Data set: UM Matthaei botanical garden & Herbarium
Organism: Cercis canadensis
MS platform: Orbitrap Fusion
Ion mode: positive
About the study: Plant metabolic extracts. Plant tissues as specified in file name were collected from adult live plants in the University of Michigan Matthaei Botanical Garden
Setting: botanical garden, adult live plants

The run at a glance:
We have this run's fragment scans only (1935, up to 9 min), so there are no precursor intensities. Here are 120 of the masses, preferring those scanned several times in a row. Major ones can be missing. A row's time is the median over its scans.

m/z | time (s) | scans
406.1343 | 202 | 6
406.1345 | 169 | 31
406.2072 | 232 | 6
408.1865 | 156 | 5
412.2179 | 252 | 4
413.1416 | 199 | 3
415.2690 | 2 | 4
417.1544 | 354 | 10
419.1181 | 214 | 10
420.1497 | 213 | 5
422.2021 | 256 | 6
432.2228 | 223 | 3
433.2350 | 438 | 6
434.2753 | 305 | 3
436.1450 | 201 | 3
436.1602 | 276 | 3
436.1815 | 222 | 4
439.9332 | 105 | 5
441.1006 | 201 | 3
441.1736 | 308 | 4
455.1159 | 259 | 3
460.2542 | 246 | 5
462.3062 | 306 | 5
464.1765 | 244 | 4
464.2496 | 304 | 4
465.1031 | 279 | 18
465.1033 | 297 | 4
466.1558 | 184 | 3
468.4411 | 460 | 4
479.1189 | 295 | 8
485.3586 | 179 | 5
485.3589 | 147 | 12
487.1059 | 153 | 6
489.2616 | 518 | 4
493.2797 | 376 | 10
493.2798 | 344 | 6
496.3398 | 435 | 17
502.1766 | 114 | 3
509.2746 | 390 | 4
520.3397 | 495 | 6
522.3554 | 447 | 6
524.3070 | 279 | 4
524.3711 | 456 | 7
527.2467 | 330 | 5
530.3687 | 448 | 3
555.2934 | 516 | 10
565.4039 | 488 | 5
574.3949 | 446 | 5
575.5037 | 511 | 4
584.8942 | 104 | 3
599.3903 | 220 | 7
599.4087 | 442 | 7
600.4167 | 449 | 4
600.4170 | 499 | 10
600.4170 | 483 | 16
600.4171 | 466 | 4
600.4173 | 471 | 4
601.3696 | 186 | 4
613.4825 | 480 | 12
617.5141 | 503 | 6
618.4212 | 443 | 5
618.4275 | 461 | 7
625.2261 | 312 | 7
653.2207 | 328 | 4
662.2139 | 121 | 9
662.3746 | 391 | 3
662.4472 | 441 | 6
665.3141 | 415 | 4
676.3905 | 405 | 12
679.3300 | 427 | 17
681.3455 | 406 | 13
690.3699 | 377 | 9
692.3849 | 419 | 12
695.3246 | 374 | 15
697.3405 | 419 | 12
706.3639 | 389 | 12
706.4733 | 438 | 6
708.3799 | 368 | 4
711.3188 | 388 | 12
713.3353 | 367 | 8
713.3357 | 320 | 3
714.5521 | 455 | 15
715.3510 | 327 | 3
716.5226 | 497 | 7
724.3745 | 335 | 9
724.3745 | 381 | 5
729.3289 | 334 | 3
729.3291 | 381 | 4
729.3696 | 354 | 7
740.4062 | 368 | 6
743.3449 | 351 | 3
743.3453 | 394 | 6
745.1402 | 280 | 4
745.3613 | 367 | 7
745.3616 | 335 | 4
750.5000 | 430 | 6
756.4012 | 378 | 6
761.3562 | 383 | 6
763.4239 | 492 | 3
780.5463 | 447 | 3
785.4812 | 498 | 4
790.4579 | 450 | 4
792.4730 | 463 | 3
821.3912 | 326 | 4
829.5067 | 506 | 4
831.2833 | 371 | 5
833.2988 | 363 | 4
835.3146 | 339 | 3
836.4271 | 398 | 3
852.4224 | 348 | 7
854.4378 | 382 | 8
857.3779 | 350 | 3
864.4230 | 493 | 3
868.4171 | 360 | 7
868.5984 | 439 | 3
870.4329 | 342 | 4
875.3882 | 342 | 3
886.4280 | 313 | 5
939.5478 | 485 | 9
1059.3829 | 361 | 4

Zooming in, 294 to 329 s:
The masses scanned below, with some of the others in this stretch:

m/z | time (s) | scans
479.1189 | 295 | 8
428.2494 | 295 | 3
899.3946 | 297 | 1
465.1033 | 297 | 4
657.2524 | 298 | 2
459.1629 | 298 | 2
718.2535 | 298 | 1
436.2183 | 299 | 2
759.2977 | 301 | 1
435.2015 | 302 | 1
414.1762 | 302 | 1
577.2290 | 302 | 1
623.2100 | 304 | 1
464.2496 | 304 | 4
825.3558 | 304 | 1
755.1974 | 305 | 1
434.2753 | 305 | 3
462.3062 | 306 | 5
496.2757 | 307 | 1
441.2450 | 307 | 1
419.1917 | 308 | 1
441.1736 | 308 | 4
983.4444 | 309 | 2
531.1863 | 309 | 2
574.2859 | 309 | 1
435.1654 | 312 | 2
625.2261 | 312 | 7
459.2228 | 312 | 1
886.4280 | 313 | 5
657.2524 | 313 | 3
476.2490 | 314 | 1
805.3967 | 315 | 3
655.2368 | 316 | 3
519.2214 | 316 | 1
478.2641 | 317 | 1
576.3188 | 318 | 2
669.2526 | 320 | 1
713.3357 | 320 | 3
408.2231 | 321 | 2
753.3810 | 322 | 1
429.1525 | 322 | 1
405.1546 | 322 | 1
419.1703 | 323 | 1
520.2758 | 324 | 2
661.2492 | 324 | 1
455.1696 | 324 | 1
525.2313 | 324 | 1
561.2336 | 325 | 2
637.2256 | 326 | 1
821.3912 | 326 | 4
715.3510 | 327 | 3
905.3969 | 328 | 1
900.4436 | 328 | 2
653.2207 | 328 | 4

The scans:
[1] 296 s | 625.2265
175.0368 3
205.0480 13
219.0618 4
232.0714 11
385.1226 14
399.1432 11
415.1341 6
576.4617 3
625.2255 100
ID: Ion formula probably C31H38NaO12+. This scan alone may not settle the call.
Assigned peaks:
- 175.0368 = C8H8NaO3+
- 205.0480 = C9H10NaO4+
- 232.0714 = C11H13NaO4+•
- 399.1432 = C20H24NaO7+
- 625.2255 = C31H38NaO12+ (precursor)

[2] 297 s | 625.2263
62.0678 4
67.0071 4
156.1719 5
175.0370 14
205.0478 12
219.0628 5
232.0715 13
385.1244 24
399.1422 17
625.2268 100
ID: Ion formula probably C31H38NaO12+. Another ion of the same compound would help confirm this.
Assigned peaks:
- 175.0370 = C8H8NaO3+
- 205.0478 = C9H10NaO4+
- 219.0628 = C10H12NaO4+
- 232.0715 = C11H13NaO4+•
- 399.1422 = C20H24NaO7+
- 625.2268 = C31H38NaO12+ (precursor)

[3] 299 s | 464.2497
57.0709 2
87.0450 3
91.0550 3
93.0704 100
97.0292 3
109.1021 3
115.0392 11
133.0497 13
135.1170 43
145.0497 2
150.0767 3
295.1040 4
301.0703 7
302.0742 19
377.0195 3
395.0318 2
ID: C21H38NO10+; most likely C21H34O10 as [M+NH4]+. No structure assigned. Likely class: Prenol lipids.
Ranked candidates for C21H34O10 [M+NH4]+:
- 0.07 CC1(C)C2CC=C(COC3OC(COC4OCC(O)(CO)C4O)C(O)C(O)C3O)C1C2
- 0.06 CC1(C)C2CC=C(COC3OC(COC4OC(CO)C(O)C4O)C(O)C(O)C3O)C1C2
- 0.06 CC1(C)C2C=C(COC3OC(COC4OCC(O)(CO)C4O)C(O)C(O)C3O)CC1C2
- 0.05 CC1(C)C2CC=C(COC3OC(COC4OCC(O)C(O)C4O)C(O)C(O)C3O)C1C2
- 0.76 other
Assigned peaks:
- 93.0704 = C7H9+
- 115.0392 = C5H7O3+
- 133.0497 = C5H9O4+
- 135.1170 = C10H15+

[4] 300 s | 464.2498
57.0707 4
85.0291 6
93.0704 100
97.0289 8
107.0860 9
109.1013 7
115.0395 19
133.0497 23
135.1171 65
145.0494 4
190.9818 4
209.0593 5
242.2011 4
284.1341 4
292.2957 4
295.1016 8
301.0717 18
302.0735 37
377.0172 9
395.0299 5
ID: [M+NH4]+ of C21H34O10; a weak lead is CC1(C)C2CC=C(COC3OC(COC4OCC(O)C(O)C4O)C(O)C(O)C3O)C1C2 or something close to it. Likely class: Prenol lipids.
Assigned peaks:
- 85.0291 = C4H5O2+
- 93.0704 = C7H9+
- 97.0289 = C5H5O2+
- 107.0860 = C8H11+
- 109.1013 = C8H13+
- 115.0395 = C5H7O3+
- 133.0497 = C5H9O4+
- 135.1171 = C10H15+

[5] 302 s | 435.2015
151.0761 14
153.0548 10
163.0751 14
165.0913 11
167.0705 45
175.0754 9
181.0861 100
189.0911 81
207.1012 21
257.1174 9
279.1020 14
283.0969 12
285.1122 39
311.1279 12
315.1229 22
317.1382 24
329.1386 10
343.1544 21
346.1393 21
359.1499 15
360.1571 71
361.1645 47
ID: Ion formula C23H31O8+; adduct and structure open.
Assigned peaks:
- 151.0761 = C9H11O2+
- 153.0548 = C8H9O3+
- 163.0751 = C10H11O2+
- 165.0913 = C10H13O2+
- 167.0705 = C9H11O3+
- 175.0754 = C11H11O2+
- 181.0861 = C10H13O3+
- 189.0911 = C12H13O2+
- 257.1174 = C16H17O3+
- 285.1122 = C17H17O4+
- 315.1229 = C18H19O5+
- 329.1386 = C19H21O5+
- 343.1544 = C20H23O5+ loss of C3H8O3
- 359.1499 = C20H23O6+ loss of C3H8O2
- 360.1571 = C20H24O6+•

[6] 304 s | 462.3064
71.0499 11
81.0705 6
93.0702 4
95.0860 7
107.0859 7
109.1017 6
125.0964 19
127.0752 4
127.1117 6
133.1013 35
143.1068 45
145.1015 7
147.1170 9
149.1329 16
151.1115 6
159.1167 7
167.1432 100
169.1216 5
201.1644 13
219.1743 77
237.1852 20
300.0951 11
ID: C23H44NO8+; most likely C23H40O8 as [M+NH4]+. No structure assigned.
Assigned peaks:
- 71.0499 = C4H7O+
- 81.0705 = C6H9+
- 93.0702 = C7H9+
- 95.0860 = C7H11+
- 107.0859 = C8H11+
- 109.1017 = C8H13+
- 125.0964 = C8H13O+
- 127.0752 = C7H11O2+
- 127.1117 = C8H15O+
- 133.1013 = C10H13+
- 143.1068 = C8H15O2+
- 145.1015 = C11H13+
- 147.1170 = C11H15+
- 149.1329 = C11H17+
- 151.1115 = C10H15O+
- 159.1167 = C12H15+
- 167.1432 = C11H19O+
- 201.1644 = C15H21+
- 219.1743 = C15H23O+
- 237.1852 = C15H25O2+

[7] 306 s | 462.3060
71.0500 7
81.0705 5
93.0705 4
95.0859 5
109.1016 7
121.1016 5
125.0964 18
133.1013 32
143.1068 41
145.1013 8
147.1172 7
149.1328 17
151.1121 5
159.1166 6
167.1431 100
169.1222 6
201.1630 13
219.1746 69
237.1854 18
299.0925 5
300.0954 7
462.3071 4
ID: C23H44NO8+; most likely C23H40O8 as [M+NH4]+. No structure assigned.
Assigned peaks:
- 71.0500 = C4H7O+
- 81.0705 = C6H9+
- 93.0705 = C7H9+
- 95.0859 = C7H11+
- 109.1016 = C8H13+
- 121.1016 = C9H13+
- 125.0964 = C8H13O+
- 133.1013 = C10H13+
- 143.1068 = C8H15O2+
- 145.1013 = C11H13+
- 147.1172 = C11H15+
- 149.1328 = C11H17+
- 151.1121 = C10H15O+
- 159.1166 = C12H15+
- 167.1431 = C11H19O+
- 169.1222 = C10H17O2+
- 219.1746 = C15H23O+
- 237.1854 = C15H25O2+
- 462.3071 = C23H44NO8+ (precursor)

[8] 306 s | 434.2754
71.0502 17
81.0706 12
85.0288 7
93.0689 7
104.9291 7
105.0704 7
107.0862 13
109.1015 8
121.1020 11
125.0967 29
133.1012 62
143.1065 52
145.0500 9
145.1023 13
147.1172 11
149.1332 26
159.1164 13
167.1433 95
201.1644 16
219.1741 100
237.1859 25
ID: C21H40NO8+; most likely C21H36O8 as [M+NH4]+. No structure assigned.
Assigned peaks:
- 71.0502 = C4H7O+
- 81.0706 = C6H9+
- 85.0288 = C4H5O2+
- 105.0704 = C8H9+
- 107.0862 = C8H11+
- 109.1015 = C8H13+
- 121.1020 = C9H13+
- 125.0967 = C8H13O+
- 133.1012 = C10H13+
- 143.1065 = C8H15O2+
- 145.0500 = C6H9O4+
- 145.1023 = C11H13+
- 147.1172 = C11H15+
- 149.1332 = C11H17+
- 167.1433 = C11H19O+
- 201.1644 = C15H21+
- 237.1859 = C15H25O2+

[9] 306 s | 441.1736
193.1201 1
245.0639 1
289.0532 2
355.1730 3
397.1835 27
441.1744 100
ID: C19H30NaO10+; most likely C19H30O10 as [M+Na]+. No structure assigned.

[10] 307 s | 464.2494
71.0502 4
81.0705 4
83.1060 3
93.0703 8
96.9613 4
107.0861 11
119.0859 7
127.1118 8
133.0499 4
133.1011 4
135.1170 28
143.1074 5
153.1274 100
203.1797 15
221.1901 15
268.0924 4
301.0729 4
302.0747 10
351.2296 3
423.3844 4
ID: C21H38NO10+; most likely C21H34O10 as [M+NH4]+. No structure assigned.
Assigned peaks:
- 81.0705 = C6H9+
- 93.0703 = C7H9+
- 107.0861 = C8H11+
- 119.0859 = C9H11+
- 127.1118 = C8H15O+
- 133.0499 = C5H9O4+
- 135.1170 = C10H15+
- 143.1074 = C8H15O2+
- 153.1274 = C10H17O+
- 203.1797 = C15H23+
- 221.1901 = C15H25O+

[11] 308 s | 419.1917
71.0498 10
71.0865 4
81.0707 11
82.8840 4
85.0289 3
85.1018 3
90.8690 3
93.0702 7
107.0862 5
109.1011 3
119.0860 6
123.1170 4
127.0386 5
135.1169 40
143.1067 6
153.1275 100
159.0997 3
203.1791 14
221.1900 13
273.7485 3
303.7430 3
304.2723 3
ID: Comes out with scan 9, and the two masses fit one molecule, C19H30O10, as [M+Na]+ there and [M+H]+ here. That would make the ion C19H31O10+.
Assigned peaks:
- 71.0498 = C4H7O+
- 71.0865 = C5H11+
- 81.0707 = C6H9+
- 93.0702 = C7H9+
- 107.0862 = C8H11+
- 119.0860 = C9H11+
- 127.0386 = C6H7O3+
- 135.1169 = C10H15+
- 143.1067 = C8H15O2+
- 153.1275 = C10H17O+
- 221.1900 = C15H25O+

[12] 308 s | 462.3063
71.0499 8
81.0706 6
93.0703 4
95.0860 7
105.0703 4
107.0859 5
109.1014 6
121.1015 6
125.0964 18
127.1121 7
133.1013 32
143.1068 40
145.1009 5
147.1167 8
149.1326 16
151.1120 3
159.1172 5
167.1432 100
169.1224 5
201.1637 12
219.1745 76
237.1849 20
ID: C23H44NO8+; most likely C23H40O8 as [M+NH4]+. No structure assigned.
Assigned peaks:
- 71.0499 = C4H7O+
- 81.0706 = C6H9+
- 93.0703 = C7H9+
- 95.0860 = C7H11+
- 107.0859 = C8H11+
- 109.1014 = C8H13+
- 121.1015 = C9H13+
- 125.0964 = C8H13O+
- 127.1121 = C8H15O+
- 133.1013 = C10H13+
- 143.1068 = C8H15O2+
- 145.1009 = C11H13+
- 147.1167 = C11H15+
- 149.1326 = C11H17+
- 159.1172 = C12H15+
- 167.1432 = C11H19O+
- 169.1224 = C10H17O2+
- 201.1637 = C15H21+
- 219.1745 = C15H23O+
- 237.1849 = C15H25O2+

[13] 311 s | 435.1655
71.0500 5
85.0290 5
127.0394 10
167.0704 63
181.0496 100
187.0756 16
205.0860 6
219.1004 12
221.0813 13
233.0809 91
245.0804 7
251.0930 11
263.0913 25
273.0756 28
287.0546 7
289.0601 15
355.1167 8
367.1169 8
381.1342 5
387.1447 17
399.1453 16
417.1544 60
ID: [M+H]+ of C22H26O9; a weak lead is Ciwujiatone, COc1cc(C(=O)C2COC(c3cc(OC)c(O)c(OC)c3)C2CO)cc(OC)c1O or something close to it. Likely class: Furanoid lignans.
Ranked candidates for C22H26O9 [M+H]+:
- 0.26 Ciwujiatone, COc1cc(C(=O)C2COC(c3cc(OC)c(O)c(OC)c3)C2CO)cc(OC)c1O
- 0.03 COc1cc(C2OCC3C2COC3(O)c2cc(OC)c(O)c(OC)c2)cc(OC)c1O (in silico)
- 0.71 other
Assigned peaks:
- 71.0500 = C4H7O+
- 85.0290 = C4H5O2+
- 127.0394 = C6H7O3+
- 167.0704 = C9H11O3+
- 181.0496 = C9H9O4+
- 187.0756 = C12H11O2+
- 205.0860 = C12H13O3+
- 221.0813 = C12H13O4+
- 233.0809 = C13H13O4+
- 251.0930 = C13H15O5+
- 381.1342 = C22H21O6+ loss of 3 H2O
- 387.1447 = C21H23O7+ loss of CH4O2
- 399.1453 = C22H23O7+ loss of 2 H2O

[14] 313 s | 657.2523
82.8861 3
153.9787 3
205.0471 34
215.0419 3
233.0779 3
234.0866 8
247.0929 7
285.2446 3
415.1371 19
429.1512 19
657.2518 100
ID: C32H42NaO13+; most likely C32H42O13 as [M+Na]+. No structure assigned.
Ranked candidates for C32H42O13 [M+Na]+:
- 0.13 COc1cc(C(O)C(CO)Oc2c(OC)cc(C(O)C(CO)Oc3c(OC)cc(CCCO)cc3OC)cc2OC)ccc1O (in silico)
- 0.87 other
Assigned peaks:
- 205.0471 = C9H10NaO4+
- 234.0866 = C11H15NaO4+•
- 415.1371 = C20H24NaO8+
- 657.2518 = C32H42NaO13+ (precursor)

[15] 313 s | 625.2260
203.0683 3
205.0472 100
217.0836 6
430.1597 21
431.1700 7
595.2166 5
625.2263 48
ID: C31H38NaO12+; most likely C31H38O12 as [M+Na]+. No structure assigned.
Assigned peaks:
- 205.0472 = C9H10NaO4+
- 217.0836 = C11H14NaO3+
- 431.1700 = C21H28NaO8+
- 595.2166 = C30H36NaO11+ loss of CH2O
- 625.2263 = C31H38NaO12+ (precursor)

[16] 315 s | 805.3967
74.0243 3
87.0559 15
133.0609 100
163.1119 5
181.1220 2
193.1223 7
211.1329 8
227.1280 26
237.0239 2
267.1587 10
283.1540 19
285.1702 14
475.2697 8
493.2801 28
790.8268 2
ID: Low-mass fragments fit 163.1119 C11H15O+, 87.0559 C3H7N2O+.

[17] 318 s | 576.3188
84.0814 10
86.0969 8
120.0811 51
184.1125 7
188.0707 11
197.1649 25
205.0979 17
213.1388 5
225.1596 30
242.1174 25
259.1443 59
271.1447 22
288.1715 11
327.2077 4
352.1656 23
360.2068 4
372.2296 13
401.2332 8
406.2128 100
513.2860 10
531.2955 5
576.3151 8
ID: C32H42N5O5+; most likely C32H41N5O5 as [M+H]+. No structure assigned. Likely class: Carboxylic acids and derivatives.
Assigned peaks:
- 84.0814 = C5H10N+
- 86.0969 = C5H12N+
- 120.0811 = C8H10N+
- 184.1125 = C13H14N+
- 188.0707 = C11H10NO2+
- 197.1649 = C11H21N2O+
- 205.0979 = C11H13N2O2+
- 213.1388 = C14H17N2+
- 242.1174 = C13H14N4O+•
- 259.1443 = C15H19N2O2+
- 271.1447 = C16H19N2O2+
- 288.1715 = C16H22N3O2+
- 372.2296 = C21H30N3O3+
- 401.2332 = C24H33O5+
- 406.2128 = C24H28N3O3+
- 576.3151 = C32H42N5O5+ (precursor)

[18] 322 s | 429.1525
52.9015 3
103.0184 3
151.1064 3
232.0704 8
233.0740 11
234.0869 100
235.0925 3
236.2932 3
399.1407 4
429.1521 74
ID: C21H26NaO8+; most likely C21H26O8 as [M+Na]+. No structure assigned.
Assigned peaks:
- 234.0869 = C11H15NaO4+•
- 429.1521 = C21H26NaO8+ (precursor)

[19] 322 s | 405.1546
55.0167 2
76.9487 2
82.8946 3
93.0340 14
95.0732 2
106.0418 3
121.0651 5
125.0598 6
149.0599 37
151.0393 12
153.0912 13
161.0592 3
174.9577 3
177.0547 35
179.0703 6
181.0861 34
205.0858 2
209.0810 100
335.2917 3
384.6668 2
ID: C21H25O8+; most likely C21H24O8 as [M+H]+. No structure assigned.
Ranked candidates for C21H24O8 [M+H]+:
- 0.35 Mallotophenone, COc1c(C)c(O)c(C(C)=O)c(O)c1Cc1c(O)c(C(C)=O)c(O)c(C)c1OC
- 0.65 other
Assigned peaks:
- 93.0340 = C6H5O+
- 121.0651 = C8H9O+
- 125.0598 = C7H9O2+
- 149.0599 = C9H9O2+
- 151.0393 = C8H7O3+
- 153.0912 = C9H13O2+
- 177.0547 = C10H9O3+
- 179.0703 = C10H11O3+
- 181.0861 = C10H13O3+
- 209.0810 = C11H13O4+

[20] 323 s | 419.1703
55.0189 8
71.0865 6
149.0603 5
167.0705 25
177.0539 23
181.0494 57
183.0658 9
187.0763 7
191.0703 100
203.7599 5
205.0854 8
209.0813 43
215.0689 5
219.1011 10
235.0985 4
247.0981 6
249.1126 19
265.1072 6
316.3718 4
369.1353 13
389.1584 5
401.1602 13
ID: Ion formula C22H27O8+; adduct and structure open.
Ranked candidates:
- 0.15 syringaresinol, COc1cc(C2OCC3C(c4cc(OC)c(O)c(OC)c4)OCC23)cc(OC)c1O as [M+H]+
- 0.05 COc1cc(C2OC(c3cc(OC)c(O)c(OC)c3)C(CO)C2CO)cc(OC)c1O as [M+H-H2O]+
- 0.80 other
Assigned peaks:
- 55.0189 = C3H3O+
- 71.0865 = C5H11+
- 149.0603 = C9H9O2+
- 167.0705 = C9H11O3+
- 181.0494 = C9H9O4+
- 183.0658 = C9H11O4+
- 187.0763 = C12H11O2+
- 191.0703 = C11H11O3+
- 209.0813 = C11H13O4+
- 247.0981 = C14H15O4+
- 249.1126 = C14H17O4+
- 265.1072 = C14H17O5+
- 369.1353 = C21H21O6+
- 401.1602 = C22H25O7+ loss of H2O

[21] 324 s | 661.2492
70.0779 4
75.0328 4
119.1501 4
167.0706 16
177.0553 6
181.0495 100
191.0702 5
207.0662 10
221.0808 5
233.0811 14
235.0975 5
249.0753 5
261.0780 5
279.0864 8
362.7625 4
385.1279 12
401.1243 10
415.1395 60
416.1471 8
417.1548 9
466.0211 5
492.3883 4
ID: C33H41O14+; most likely C33H40O14 as [M+H]+. No structure assigned. Likely class: Furanoid lignans.
Assigned peaks:
- 167.0706 = C9H11O3+
- 177.0553 = C10H9O3+
- 181.0495 = C9H9O4+
- 191.0702 = C11H11O3+
- 207.0662 = C11H11O4+
- 221.0808 = C12H13O4+
- 233.0811 = C13H13O4+
- 235.0975 = C13H15O4+
- 279.0864 = C14H15O6+
- 401.1243 = C21H21O8+
- 415.1395 = C22H23O8+
- 417.1548 = C22H25O8+

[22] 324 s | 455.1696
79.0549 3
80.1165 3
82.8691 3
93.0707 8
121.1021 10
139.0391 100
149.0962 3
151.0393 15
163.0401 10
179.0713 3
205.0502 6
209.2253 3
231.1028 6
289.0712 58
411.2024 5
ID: Ion formula probably C25H27O8+.
Assigned peaks:
- 93.0707 = C7H9+
- 121.1021 = C9H13+
- 139.0391 = C7H7O3+
- 151.0393 = C8H7O3+
- 163.0401 = C9H7O3+
- 205.0502 = C11H9O4+
- 231.1028 = C14H15O3+
- 289.0712 = C15H13O6+

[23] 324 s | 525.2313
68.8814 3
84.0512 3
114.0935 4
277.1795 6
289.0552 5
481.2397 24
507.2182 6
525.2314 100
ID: Ion formula C24H38NaO11+; adduct and structure open. This scan alone may not settle the call.

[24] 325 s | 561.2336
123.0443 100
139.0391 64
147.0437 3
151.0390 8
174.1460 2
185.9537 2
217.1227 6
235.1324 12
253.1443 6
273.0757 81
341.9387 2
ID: Ion formula probably C29H37O11+.
Assigned peaks:
- 123.0443 = C7H7O2+
- 139.0391 = C7H7O3+
- 151.0390 = C8H7O3+
- 217.1227 = C14H17O2+
- 253.1443 = C14H21O4+

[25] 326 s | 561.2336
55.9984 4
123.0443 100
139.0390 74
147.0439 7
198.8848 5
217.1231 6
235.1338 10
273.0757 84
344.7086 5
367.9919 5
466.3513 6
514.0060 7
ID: Ion formula probably C29H37O11+.
Assigned peaks:
- 123.0443 = C7H7O2+
- 139.0390 = C7H7O3+
- 147.0439 = C9H7O2+
- 217.1231 = C14H17O2+
- 235.1338 = C14H19O3+

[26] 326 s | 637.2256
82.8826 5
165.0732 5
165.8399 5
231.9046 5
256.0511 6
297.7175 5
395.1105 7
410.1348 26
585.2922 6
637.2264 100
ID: Ion formula probably C32H38NaO12+. Likely class: Furanoid lignans.
Ranked candidates for C32H38O12 [M+Na]+:
- 0.12 buddlenol C, COc1cc(C(O)C(CO)Oc2c(OC)cc(C3OCC4C(c5cc(OC)c(O)c(OC)c5)OCC34)cc2OC)ccc1O
- 0.88 other
Assigned peaks:
- 256.0511 = C16H9NaO2+•
- 395.1105 = C20H20NaO7+
- 410.1348 = C21H23NaO7+•
- 637.2264 = C32H38NaO12+ (precursor)

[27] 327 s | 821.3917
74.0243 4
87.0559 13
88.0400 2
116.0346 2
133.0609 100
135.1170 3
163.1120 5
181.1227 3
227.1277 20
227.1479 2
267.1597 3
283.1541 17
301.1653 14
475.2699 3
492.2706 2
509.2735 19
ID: Ion formula probably C40H62NaO16+. Another ion of the same compound would help confirm this.

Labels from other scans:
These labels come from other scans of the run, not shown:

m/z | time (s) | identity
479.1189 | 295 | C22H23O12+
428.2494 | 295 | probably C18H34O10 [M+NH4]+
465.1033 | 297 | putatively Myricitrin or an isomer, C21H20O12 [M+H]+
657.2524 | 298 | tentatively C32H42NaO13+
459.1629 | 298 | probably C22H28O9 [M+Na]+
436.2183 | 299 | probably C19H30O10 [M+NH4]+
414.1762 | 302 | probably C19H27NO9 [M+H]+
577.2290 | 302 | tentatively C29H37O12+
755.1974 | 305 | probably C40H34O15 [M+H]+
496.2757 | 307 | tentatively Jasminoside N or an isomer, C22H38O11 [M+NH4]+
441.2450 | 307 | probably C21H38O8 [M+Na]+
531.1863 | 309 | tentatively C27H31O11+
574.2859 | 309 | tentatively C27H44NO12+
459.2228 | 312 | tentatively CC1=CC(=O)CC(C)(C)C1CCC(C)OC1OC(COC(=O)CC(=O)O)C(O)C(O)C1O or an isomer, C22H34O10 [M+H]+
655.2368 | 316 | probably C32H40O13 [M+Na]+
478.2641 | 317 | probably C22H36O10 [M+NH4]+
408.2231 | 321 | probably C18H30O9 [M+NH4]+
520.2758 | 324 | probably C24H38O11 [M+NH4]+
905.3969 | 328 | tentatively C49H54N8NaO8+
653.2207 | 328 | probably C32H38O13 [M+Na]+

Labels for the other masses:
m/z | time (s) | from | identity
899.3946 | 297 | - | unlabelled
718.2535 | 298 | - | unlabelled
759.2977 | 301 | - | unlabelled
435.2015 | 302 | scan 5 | C23H31O8+
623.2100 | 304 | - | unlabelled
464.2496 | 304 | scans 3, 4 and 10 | tentatively CC1(C)C2CC=C(COC3OC(COC4OCC(O)C(O)C4O)C(O)C(O)C3O)C1C2 or an isomer, C21H34O10 [M+NH4]+
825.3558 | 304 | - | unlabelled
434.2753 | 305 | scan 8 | probably C21H36O8 [M+NH4]+
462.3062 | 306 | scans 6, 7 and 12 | probably C23H40O8 [M+NH4]+
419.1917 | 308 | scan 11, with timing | probably [M+H]+ of the molecule that gives 441.1736 (C19H30O10)
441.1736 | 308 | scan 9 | probably C19H30O10 [M+Na]+
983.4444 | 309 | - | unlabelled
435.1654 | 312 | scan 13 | tentatively Ciwujiatone or an isomer, C22H26O9 [M+H]+
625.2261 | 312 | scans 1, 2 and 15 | probably C31H38O12 [M+Na]+
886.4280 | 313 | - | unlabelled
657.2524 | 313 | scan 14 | probably C32H42O13 [M+Na]+
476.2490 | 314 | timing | probably [M+NH4]+ of the molecule that gives 459.2228 (C22H34O10)
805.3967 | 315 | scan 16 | unlabelled
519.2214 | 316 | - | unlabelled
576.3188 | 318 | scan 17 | probably C32H41N5O5 [M+H]+
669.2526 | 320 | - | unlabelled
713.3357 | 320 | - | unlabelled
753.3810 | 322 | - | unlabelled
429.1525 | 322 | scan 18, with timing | probably C21H26O8 [M+Na]+, though it may just be [M+K]+ of the molecule that gives 408.2231 (C18H30O9)
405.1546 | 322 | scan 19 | probably C21H24O8 [M+H]+
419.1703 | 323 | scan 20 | C22H27O8+
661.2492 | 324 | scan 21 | probably C33H40O14 [M+H]+
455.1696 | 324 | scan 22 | tentatively C25H27O8+
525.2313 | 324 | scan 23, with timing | probably [M+Na]+ of the molecule that gives 520.2758 (C24H38O11)
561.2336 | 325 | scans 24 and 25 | tentatively C29H37O11+
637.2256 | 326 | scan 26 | tentatively C32H38NaO12+
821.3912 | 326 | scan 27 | tentatively C40H62NaO16+
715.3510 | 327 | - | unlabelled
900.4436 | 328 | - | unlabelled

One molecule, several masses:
- At 308 s, 2 masses probably come from one molecule, C19H30O10: 441.1736 [M+Na]+ and 419.1917 [M+H]+.
- At 312 s, 2 masses probably come from one molecule, tentatively CC1=CC(=O)CC(C)(C)C1CCC(C)OC1OC(COC(=O)CC(=O)O)C(O)C(O)C1O or an isomer (C22H34O10): 459.2228 [M+H]+ and 476.2490 [M+NH4]+.
- At 324 s, 2 masses probably come from one molecule, C24H38O11: 520.2758 [M+NH4]+ and 525.2313 [M+Na]+.